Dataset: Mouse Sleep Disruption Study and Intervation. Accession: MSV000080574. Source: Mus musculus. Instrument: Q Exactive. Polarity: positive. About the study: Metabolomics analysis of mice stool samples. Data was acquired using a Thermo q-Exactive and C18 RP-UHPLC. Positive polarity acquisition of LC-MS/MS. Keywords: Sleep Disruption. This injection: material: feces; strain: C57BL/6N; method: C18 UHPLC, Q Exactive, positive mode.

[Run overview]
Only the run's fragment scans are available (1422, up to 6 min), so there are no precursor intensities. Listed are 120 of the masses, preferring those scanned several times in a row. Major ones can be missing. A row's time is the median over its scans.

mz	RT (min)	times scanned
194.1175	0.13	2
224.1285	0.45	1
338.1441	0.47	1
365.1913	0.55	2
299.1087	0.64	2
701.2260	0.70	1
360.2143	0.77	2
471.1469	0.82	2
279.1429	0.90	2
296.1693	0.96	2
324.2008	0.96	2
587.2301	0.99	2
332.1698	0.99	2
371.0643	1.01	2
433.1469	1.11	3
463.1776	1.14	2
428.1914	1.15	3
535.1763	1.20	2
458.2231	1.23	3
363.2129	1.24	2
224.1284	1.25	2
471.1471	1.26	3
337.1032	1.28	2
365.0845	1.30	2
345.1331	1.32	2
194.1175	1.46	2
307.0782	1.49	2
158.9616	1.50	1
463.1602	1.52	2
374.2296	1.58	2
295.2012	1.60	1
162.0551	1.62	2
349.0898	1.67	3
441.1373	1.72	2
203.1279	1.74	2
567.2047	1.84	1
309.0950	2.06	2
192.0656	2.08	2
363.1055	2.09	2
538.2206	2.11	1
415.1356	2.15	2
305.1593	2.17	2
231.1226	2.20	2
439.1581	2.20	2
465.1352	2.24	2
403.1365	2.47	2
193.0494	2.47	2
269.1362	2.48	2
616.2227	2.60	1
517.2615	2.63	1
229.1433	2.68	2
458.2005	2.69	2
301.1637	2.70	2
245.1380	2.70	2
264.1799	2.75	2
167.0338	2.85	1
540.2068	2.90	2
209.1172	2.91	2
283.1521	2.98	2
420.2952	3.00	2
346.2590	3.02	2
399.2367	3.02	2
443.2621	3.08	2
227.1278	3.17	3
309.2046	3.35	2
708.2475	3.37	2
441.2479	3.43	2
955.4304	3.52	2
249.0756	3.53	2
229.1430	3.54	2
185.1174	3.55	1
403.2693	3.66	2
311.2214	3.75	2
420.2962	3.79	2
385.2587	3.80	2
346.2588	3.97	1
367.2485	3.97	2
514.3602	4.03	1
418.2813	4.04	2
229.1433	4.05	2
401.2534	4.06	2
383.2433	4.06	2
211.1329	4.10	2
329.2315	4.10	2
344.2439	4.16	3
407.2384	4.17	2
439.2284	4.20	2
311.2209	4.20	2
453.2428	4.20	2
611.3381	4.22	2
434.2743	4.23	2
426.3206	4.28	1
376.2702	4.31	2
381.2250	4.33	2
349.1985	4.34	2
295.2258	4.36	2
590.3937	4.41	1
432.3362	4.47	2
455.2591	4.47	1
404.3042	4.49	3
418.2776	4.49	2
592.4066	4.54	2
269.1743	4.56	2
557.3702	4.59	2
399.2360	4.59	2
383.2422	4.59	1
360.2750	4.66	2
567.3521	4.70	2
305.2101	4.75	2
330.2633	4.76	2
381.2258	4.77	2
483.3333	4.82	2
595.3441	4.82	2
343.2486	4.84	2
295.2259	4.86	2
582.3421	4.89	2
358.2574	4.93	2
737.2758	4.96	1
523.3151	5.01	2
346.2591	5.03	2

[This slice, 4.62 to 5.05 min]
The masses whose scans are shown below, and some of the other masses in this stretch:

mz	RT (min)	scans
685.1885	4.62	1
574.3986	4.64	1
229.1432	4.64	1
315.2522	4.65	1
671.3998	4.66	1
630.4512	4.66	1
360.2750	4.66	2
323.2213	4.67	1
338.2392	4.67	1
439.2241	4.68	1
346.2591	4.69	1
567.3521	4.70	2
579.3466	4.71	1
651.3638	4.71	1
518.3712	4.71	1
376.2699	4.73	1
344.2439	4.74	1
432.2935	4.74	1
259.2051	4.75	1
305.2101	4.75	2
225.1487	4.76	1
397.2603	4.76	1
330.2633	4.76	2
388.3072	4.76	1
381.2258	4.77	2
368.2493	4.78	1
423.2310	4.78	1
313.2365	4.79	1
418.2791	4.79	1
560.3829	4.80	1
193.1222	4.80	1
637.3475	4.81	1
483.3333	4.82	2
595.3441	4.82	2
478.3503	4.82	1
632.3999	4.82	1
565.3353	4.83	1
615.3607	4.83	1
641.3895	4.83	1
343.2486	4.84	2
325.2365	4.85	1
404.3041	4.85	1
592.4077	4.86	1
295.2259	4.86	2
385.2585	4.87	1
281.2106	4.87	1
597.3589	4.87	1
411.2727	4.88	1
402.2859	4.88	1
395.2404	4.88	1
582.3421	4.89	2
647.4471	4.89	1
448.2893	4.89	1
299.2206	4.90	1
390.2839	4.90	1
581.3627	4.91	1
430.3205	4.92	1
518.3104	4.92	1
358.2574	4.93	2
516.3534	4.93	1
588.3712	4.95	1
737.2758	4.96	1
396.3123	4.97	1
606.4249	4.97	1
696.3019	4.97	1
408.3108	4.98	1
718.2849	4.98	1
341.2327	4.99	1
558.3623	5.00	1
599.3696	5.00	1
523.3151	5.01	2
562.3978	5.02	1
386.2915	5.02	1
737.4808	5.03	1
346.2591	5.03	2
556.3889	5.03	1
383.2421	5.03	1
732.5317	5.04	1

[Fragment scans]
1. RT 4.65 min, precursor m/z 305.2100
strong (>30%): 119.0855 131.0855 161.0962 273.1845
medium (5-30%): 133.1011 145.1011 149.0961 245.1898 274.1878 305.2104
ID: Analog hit: Butaprost | CCCC1(C(O)CC=CC2C(O)CC(=O)C2CCCCCCC(=O)OC)CCC1 | [M+H-2H2O]+ | delta -68.0626 | -C5H8. Ion formula C19H29O3+. The formula is firmer than the structure.
Fragment ions:
  m/z 119.0855 C9H11+
  m/z 131.0855 C10H11+
  m/z 133.1011 C10H13+
  m/z 145.1011 C11H13+
  m/z 161.0962 C11H13O+
  m/z 245.1898 C17H25O+ (C2H4O2 lost)
  m/z 273.1845 C18H25O2+ (CH4O lost)
  m/z 305.2104 C19H29O3+ precursor

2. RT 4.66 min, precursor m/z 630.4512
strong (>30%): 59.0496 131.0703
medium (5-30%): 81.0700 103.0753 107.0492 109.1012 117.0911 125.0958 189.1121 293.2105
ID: Small ions: 109.1012 C8H13+, 81.0700 C6H9+, 59.0496 C3H7O+. Ranked ion formulas (unconfirmed): C41H60NO4+, score 0.28. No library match.

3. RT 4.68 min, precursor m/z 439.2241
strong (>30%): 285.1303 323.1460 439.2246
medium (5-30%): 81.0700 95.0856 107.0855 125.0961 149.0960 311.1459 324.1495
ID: Small ions: 107.0855 C8H11+, 95.0856 C7H11+, 81.0700 C6H9+. No formula scored well. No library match.

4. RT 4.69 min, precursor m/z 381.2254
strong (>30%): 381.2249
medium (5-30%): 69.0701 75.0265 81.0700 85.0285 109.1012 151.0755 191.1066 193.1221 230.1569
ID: Best ion formula, uncertain: C19H34NaO6+. Another ion of the same compound would help confirm this.
Fragment ions:
  m/z 69.0701 C5H9+
  m/z 81.0700 C6H9+
  m/z 85.0285 C4H5O2+
  m/z 109.1012 C8H13+
  m/z 151.0755 C9H11O2+
  m/z 191.1066 C12H15O2+
  m/z 193.1221 C12H17O2+
  m/z 381.2249 C19H34NaO6+ precursor

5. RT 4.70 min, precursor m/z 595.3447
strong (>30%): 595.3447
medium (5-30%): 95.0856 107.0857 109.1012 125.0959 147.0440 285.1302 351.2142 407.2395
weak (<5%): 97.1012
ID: Small ions: 109.1012 C8H13+, 107.0857 C8H11+, 97.1012 C7H13+, 95.0856 C7H11+. No formula scored well. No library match.

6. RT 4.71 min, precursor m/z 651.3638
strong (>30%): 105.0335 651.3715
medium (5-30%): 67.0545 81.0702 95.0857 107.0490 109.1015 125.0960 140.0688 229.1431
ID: Small ions: 109.1015 C8H13+, 95.0857 C7H11+, 81.0702 C6H9+, 67.0545 C5H7+. No formula scored well. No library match.

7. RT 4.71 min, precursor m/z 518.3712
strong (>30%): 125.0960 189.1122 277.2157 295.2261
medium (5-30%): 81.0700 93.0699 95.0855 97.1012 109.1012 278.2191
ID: Small ions: 109.1012 C8H13+, 97.1012 C7H13+, 95.0855 C7H11+, 93.0699 C7H9+, 81.0700 C6H9+. No formula scored well. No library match.

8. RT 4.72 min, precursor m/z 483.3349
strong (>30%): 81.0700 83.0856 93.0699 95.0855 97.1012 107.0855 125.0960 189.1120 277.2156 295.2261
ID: Small ions: 107.0855 C8H11+, 97.1012 C7H13+, 95.0855 C7H11+, 93.0699 C7H9+, 83.0856 C6H11+, 81.0700 C6H9+. No formula scored well. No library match.

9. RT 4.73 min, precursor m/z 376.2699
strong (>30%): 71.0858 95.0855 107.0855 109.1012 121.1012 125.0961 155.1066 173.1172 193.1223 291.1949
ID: Ranked ion formulas (unconfirmed): C19H38NO6+, score 0.63. If C19H38NO6+: fragments: 291.1949 C18H27O3+, 193.1223 C12H17O2+, 173.1172 C9H17O3+, 155.1066 C9H15O2+, 125.0961 C8H13O+, 121.1012 C9H13+, 109.1012 C8H13+, 107.0855 C8H11+, 95.0855 C7H11+, 71.0858 C5H11+. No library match.

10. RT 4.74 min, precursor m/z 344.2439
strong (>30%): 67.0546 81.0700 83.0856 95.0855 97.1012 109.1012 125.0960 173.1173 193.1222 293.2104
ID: Best ion formula, uncertain: C18H34NO5+.
Fragment ions:
  m/z 67.0546 C5H7+
  m/z 81.0700 C6H9+
  m/z 83.0856 C6H11+
  m/z 95.0855 C7H11+
  m/z 97.1012 C7H13+
  m/z 109.1012 C8H13+
  m/z 125.0960 C8H13O+
  m/z 173.1173 C9H17O3+

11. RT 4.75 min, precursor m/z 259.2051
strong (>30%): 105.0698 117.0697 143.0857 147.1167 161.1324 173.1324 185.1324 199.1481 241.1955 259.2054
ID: The ion is C18H27O+. Likely class: Fatty Acyls.
Fragment ions:
  m/z 105.0698 C8H9+
  m/z 117.0697 C9H9+
  m/z 143.0857 C11H11+
  m/z 147.1167 C11H15+
  m/z 161.1324 C12H17+ (C6H10O lost)
  m/z 173.1324 C13H17+ (C5H10O lost)
  m/z 185.1324 C14H17+ (C4H10O lost)
  m/z 199.1481 C15H19+ (C3H8O lost)
  m/z 241.1955 C18H25+ (H2O lost)
  m/z 259.2054 C18H27O+ precursor

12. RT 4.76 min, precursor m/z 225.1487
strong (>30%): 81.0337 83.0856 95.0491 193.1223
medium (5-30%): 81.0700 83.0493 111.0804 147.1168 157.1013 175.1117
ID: Ion C13H21O3+, likely [M+H]+ of C13H20O3; structure open.
Fragment ions:
  m/z 81.0337 C5H5O+
  m/z 81.0700 C6H9+
  m/z 83.0493 C5H7O+
  m/z 83.0856 C6H11+
  m/z 95.0491 C6H7O+
  m/z 111.0804 C7H11O+
  m/z 147.1168 C11H15+ (C2H6O3 lost)
  m/z 157.1013 C12H13+
  m/z 175.1117 C12H15O+
  m/z 193.1223 C12H17O2+ (CH4O lost)
Candidates for C13H20O3 [M+H]+, with the chance of each:
  methyl 8-(furan-2-yl)octanoate, COC(=O)CCCCCCCc1ccco1 (0.35)
  not listed (0.65)

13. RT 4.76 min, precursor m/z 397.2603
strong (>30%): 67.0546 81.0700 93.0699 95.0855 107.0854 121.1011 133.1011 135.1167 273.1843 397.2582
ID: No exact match. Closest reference: MG 18:3 ([M+H]+ 353.2686), shifted by +43.9898 (+CO2). Ion C22H37O6+, neutral C22H36O6. The scaffold is a hypothesis.
Fragment ions:
  m/z 67.0546 C5H7+
  m/z 81.0700 C6H9+
  m/z 93.0699 C7H9+
  m/z 95.0855 C7H11+
  m/z 107.0854 C8H11+
  m/z 121.1011 C9H13+
  m/z 133.1011 C10H13+
  m/z 135.1167 C10H15+
  m/z 397.2582 C22H37O6+ precursor

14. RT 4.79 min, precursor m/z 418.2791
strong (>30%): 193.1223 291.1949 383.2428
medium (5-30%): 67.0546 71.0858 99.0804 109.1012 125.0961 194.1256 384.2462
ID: Ion C21H40NO7+, likely [M+NH4]+ of C21H36O7; structure open.
Fragment ions:
  m/z 67.0546 C5H7+
  m/z 71.0858 C5H11+
  m/z 99.0804 C6H11O+
  m/z 109.1012 C8H13+
  m/z 125.0961 C8H13O+
  m/z 193.1223 C12H17O2+
  m/z 291.1949 C18H27O3+
  m/z 383.2428 C21H35O6+ (H2O + NH3 lost)

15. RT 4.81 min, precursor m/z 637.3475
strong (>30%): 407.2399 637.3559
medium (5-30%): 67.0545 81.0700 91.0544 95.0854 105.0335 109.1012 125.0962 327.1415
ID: Small ions: 109.1012 C8H13+, 95.0854 C7H11+, 91.0544 C7H7+, 81.0700 C6H9+, 67.0545 C5H7+. No formula scored well. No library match.

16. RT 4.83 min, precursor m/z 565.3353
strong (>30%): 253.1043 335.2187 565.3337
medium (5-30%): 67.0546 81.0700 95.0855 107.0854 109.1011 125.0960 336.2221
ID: Small ions: 109.1011 C8H13+, 107.0854 C8H11+, 95.0855 C7H11+, 81.0700 C6H9+, 67.0546 C5H7+. No formula scored well. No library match.

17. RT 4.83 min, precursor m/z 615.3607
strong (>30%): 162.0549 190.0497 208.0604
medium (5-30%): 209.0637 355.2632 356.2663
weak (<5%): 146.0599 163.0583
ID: Best ion formula, uncertain: C34H51N2O8+. Likely class: Steroids and steroid derivatives.
Fragment ions:
  m/z 146.0599 C9H8NO+
  m/z 162.0549 C9H8NO2+
  m/z 190.0497 C10H8NO3+
  m/z 208.0604 C10H10NO4+
  m/z 355.2632 C24H35O2+

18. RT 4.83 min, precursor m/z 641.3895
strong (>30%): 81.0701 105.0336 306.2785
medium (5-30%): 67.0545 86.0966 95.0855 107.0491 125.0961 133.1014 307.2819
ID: Small ions: 133.1014 C10H13+, 95.0855 C7H11+, 86.0966 C5H12N+, 81.0701 C6H9+, 67.0545 C5H7+. No formula scored well. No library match.

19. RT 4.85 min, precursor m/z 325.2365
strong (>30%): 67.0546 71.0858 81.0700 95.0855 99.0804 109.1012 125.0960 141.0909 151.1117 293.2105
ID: A weak lead: FA 18:3;O2 methyl ester, C19H32O4, [M+H]+.
Fragment ions:
  m/z 67.0546 C5H7+
  m/z 71.0858 C5H11+
  m/z 81.0700 C6H9+
  m/z 95.0855 C7H11+
  m/z 99.0804 C6H11O+
  m/z 109.1012 C8H13+
  m/z 125.0960 C8H13O+
  m/z 141.0909 C8H13O2+
  m/z 151.1117 C10H15O+
  m/z 293.2105 C18H29O3+ (CH4O lost)

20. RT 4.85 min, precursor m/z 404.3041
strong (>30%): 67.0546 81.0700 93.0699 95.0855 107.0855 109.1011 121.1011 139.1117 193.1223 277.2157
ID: Small ions: 121.1011 C9H13+, 109.1011 C8H13+, 107.0855 C8H11+, 95.0855 C7H11+, 93.0699 C7H9+, 81.0700 C6H9+, 67.0546 C5H7+. No formula scored well. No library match.

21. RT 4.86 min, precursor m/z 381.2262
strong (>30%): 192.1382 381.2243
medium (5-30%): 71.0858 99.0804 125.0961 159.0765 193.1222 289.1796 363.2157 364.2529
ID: Losses from the precursor: H2O to 363.2157. Small ions: 71.0858 C5H11+. No formula scored well. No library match.

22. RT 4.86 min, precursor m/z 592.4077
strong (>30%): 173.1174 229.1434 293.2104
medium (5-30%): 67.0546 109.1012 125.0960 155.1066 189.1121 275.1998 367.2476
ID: Small ions: 109.1012 C8H13+, 67.0546 C5H7+. No formula scored well. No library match.

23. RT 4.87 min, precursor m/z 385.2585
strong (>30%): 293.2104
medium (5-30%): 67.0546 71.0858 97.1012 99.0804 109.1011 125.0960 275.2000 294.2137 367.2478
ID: A weak lead: MG 18:3;O2, C21H36O6, [M+H]+.
Fragment ions:
  m/z 67.0546 C5H7+
  m/z 71.0858 C5H11+
  m/z 97.1012 C7H13+
  m/z 99.0804 C6H11O+
  m/z 109.1011 C8H13+
  m/z 125.0960 C8H13O+
  m/z 275.2000 C18H27O2+
  m/z 293.2104 C18H29O3+ (C3H8O3 lost)
  m/z 367.2478 C21H35O5+ (H2O lost)

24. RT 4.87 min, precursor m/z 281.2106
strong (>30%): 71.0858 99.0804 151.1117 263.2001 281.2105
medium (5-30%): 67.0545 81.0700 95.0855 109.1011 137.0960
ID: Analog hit: FA 18:1;O2 | [M+H-H2O]+ | delta -16.0313 | -CH4. Ion formula C17H29O3+. The formula is firmer than the structure.
Fragment ions:
  m/z 67.0545 C5H7+
  m/z 71.0858 C5H11+
  m/z 81.0700 C6H9+
  m/z 95.0855 C7H11+
  m/z 99.0804 C6H11O+
  m/z 109.1011 C8H13+
  m/z 137.0960 C9H13O+
  m/z 151.1117 C10H15O+
  m/z 263.2001 C17H27O2+ (H2O lost)
  m/z 281.2105 C17H29O3+ precursor

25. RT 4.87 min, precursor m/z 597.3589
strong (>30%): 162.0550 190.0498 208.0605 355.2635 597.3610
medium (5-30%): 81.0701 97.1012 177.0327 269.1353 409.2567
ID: Small ions: 97.1012 C7H13+, 81.0701 C6H9+. No formula scored well. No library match.

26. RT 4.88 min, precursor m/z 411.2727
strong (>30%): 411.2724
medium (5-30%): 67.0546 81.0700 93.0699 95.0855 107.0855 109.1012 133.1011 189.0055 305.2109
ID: Small ions: 133.1011 C10H13+, 109.1012 C8H13+, 107.0855 C8H11+, 95.0855 C7H11+, 93.0699 C7H9+, 81.0700 C6H9+, 67.0546 C5H7+. Ranked ion formulas (unconfirmed): C23H39O6+, score 0.44. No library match.

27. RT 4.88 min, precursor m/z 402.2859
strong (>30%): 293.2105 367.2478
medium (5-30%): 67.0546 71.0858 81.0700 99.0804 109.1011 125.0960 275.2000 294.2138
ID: Appears at about the same time as scan 23, and together they fit one molecule, C21H36O6, as [M+H]+ there and [M+NH4]+ here. A weak lead: MG 18:3;O2, C21H36O6, [M+NH4]+.
Fragment ions:
  m/z 67.0546 C5H7+
  m/z 71.0858 C5H11+
  m/z 81.0700 C6H9+
  m/z 99.0804 C6H11O+
  m/z 109.1011 C8H13+
  m/z 125.0960 C8H13O+
  m/z 275.2000 C18H27O2+
  m/z 293.2105 C18H29O3+
  m/z 367.2478 C21H35O5+ (H2O + NH3 lost)

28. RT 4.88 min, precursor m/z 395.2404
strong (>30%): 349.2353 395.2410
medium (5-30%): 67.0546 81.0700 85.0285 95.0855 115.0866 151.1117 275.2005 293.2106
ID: Best ion formula, uncertain: C20H36NaO6+. Another ion of the same compound would help confirm this.
Fragment ions:
  m/z 67.0546 C5H7+
  m/z 81.0700 C6H9+
  m/z 85.0285 C4H5O2+
  m/z 95.0855 C7H11+
  m/z 151.1117 C10H15O+
  m/z 275.2005 C18H27O2+
  m/z 349.2353 C19H34NaO4+ (CH2O2 lost)
  m/z 395.2410 C20H36NaO6+ precursor

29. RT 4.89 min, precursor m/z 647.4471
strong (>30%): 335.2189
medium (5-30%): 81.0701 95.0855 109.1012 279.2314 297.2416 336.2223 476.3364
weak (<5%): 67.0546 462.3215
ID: Small ions: 109.1012 C8H13+, 95.0855 C7H11+, 81.0701 C6H9+. No formula scored well. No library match.

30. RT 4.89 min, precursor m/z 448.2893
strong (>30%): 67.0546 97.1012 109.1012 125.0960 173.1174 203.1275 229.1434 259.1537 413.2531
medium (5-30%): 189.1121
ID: Ion C22H42NO8+, likely [M+NH4]+ of C22H38O8; structure open.
Fragment ions:
  m/z 67.0546 C5H7+
  m/z 97.1012 C7H13+
  m/z 109.1012 C8H13+
  m/z 125.0960 C8H13O+
  m/z 173.1174 C9H17O3+
  m/z 189.1121 C9H17O4+
  m/z 203.1275 C10H19O4+
  m/z 229.1434 C12H21O4+
  m/z 259.1537 C13H23O5+
  m/z 413.2531 C22H37O7+ (H2O + NH3 lost)

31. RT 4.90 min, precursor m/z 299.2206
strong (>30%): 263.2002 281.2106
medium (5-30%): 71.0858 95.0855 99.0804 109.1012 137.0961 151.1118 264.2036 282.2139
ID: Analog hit: FA 18:2;O | [M+H]+ | delta +1.9793 | +O -CH2. Formula C17H30O4, [M+H]+. Treat the relationship as a lead only.
Fragment ions:
  m/z 71.0858 C5H11+
  m/z 95.0855 C7H11+
  m/z 99.0804 C6H11O+
  m/z 109.1012 C8H13+
  m/z 137.0961 C9H13O+
  m/z 151.1118 C10H15O+
  m/z 263.2002 C17H27O2+ (2 H2O lost)
  m/z 281.2106 C17H29O3+ (H2O lost)

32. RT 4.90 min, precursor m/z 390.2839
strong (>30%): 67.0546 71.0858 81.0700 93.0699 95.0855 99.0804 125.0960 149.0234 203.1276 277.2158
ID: Small ions: 95.0855 C7H11+, 93.0699 C7H9+, 81.0700 C6H9+, 71.0858 C5H11+, 67.0546 C5H7+. No formula scored well. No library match.

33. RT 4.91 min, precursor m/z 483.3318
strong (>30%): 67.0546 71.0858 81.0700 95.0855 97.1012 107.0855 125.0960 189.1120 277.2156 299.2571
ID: Best ion formula, uncertain: C27H47O7+. This spectrum alone may not be enough to confirm it.
Fragment ions:
  m/z 67.0546 C5H7+
  m/z 71.0858 C5H11+
  m/z 81.0700 C6H9+
  m/z 95.0855 C7H11+
  m/z 97.1012 C7H13+
  m/z 107.0855 C8H11+
  m/z 125.0960 C8H13O+
  m/z 189.1120 C9H17O4+
  m/z 277.2156 C18H29O2+
  m/z 299.2571 C18H35O3+

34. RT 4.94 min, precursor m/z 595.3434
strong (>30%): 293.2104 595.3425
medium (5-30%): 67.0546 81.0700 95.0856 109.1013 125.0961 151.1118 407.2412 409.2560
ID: Small ions: 109.1013 C8H13+, 95.0856 C7H11+, 81.0700 C6H9+, 67.0546 C5H7+. Ranked ion formulas (unconfirmed): C30H52NaO10+, score 0.11. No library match.

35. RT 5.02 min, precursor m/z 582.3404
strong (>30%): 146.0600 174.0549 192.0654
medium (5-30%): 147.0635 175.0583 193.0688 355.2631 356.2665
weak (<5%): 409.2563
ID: Ion C34H48NO7+, likely [M+H]+ of C34H47NO7; structure open. Likely class: Steroids and steroid derivatives. This scan alone may not settle the call.
Fragment ions:
  m/z 146.0600 C9H8NO+
  m/z 174.0549 C10H8NO2+
  m/z 192.0654 C10H10NO3+
  m/z 355.2631 C24H35O2+
  m/z 409.2563 C23H37O6+
Candidates for C34H47NO7 [M+H]+, with the chance of each:
  CC(CCC(=O)O)C1CCC2C3C(O)CC4CC(OC(=O)CC5C(=O)Nc6ccccc65)CCC4(C)C3CC(O)C12C (in silico) (0.13)
  not listed (0.87)

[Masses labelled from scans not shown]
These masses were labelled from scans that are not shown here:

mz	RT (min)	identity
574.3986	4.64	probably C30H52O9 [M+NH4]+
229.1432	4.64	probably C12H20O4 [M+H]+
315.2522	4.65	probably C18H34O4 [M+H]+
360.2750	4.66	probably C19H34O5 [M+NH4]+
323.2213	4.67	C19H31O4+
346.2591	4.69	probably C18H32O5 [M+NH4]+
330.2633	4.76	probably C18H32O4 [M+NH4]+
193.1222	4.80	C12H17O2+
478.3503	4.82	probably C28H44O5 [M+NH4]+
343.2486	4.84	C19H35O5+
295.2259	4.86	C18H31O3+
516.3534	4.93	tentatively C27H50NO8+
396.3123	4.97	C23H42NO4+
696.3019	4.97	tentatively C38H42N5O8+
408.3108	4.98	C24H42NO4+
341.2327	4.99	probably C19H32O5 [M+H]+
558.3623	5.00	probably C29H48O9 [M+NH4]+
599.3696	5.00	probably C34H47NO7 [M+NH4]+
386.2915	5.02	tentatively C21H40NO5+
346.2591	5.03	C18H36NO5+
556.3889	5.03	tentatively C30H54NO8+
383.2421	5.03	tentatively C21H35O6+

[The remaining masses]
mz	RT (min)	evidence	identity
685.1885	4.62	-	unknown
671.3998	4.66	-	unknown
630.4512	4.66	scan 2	unknown
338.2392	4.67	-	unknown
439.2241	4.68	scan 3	unknown
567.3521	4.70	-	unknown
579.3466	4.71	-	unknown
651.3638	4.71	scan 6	unknown
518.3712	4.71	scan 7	unknown
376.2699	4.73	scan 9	unknown
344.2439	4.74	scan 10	tentatively C18H34NO5+
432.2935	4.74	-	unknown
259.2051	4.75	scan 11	C18H27O+
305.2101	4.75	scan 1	C19H29O3+
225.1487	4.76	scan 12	probably C13H20O3 [M+H]+
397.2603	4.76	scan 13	probably C22H36O6 [M+H]+
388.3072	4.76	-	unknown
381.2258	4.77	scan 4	tentatively C19H34NaO6+
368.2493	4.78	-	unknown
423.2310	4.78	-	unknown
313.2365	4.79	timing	probably [M+H]+ of the molecule that gives 330.2633 (C18H32O4)
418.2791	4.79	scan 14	probably C21H36O7 [M+NH4]+
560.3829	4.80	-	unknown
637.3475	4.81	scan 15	unknown
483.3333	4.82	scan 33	tentatively C27H47O7+
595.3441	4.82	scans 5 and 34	unknown
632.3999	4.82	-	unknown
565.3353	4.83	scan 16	unknown
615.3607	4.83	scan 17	tentatively C34H51N2O8+
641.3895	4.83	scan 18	unknown
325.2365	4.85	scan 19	tentatively FA 18:3;O2 methyl ester, C19H32O4 [M+H]+
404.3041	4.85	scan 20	unknown
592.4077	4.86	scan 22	unknown
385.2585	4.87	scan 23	tentatively MG 18:3;O2, C21H36O6 [M+H]+
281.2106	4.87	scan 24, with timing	probably [M+H-H2O]+ of the molecule that gives 299.2206 (C17H30O4)
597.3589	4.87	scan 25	unknown
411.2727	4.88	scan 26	unknown
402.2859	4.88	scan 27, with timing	probably [M+NH4]+ of the molecule that gives 385.2585 (tentatively MG 18:3;O2)
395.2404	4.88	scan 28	tentatively C20H36NaO6+
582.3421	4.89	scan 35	probably C34H47NO7 [M+H]+
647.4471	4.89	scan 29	unknown
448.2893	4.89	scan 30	probably C22H38O8 [M+NH4]+
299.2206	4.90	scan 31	probably C17H30O4 [M+H]+
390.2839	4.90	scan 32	unknown
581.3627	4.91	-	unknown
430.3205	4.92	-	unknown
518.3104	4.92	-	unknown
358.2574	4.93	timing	probably [M+NH4]+ of the molecule that gives 341.2327 (C19H32O5)
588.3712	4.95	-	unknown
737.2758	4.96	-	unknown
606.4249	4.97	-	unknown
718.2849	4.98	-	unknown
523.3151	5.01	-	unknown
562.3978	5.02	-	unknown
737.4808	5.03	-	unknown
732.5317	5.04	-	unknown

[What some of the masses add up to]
- At 4.76 min, 2 masses probably come from one molecule, C18H32O4: 330.2633 [M+NH4]+ and 313.2365 [M+H]+.
- At 4.87 min, 2 masses probably come from one molecule, tentatively MG 18:3;O2 (C21H36O6): 385.2585 [M+H]+ and 402.2859 [M+NH4]+.
- At 4.90 min, 2 masses probably come from one molecule, C17H30O4: 299.2206 [M+H]+ and 281.2106 [M+H-H2O]+.
- At 4.99 min, 2 masses probably come from one molecule, C19H32O5: 341.2327 [M+H]+ and 358.2574 [M+NH4]+.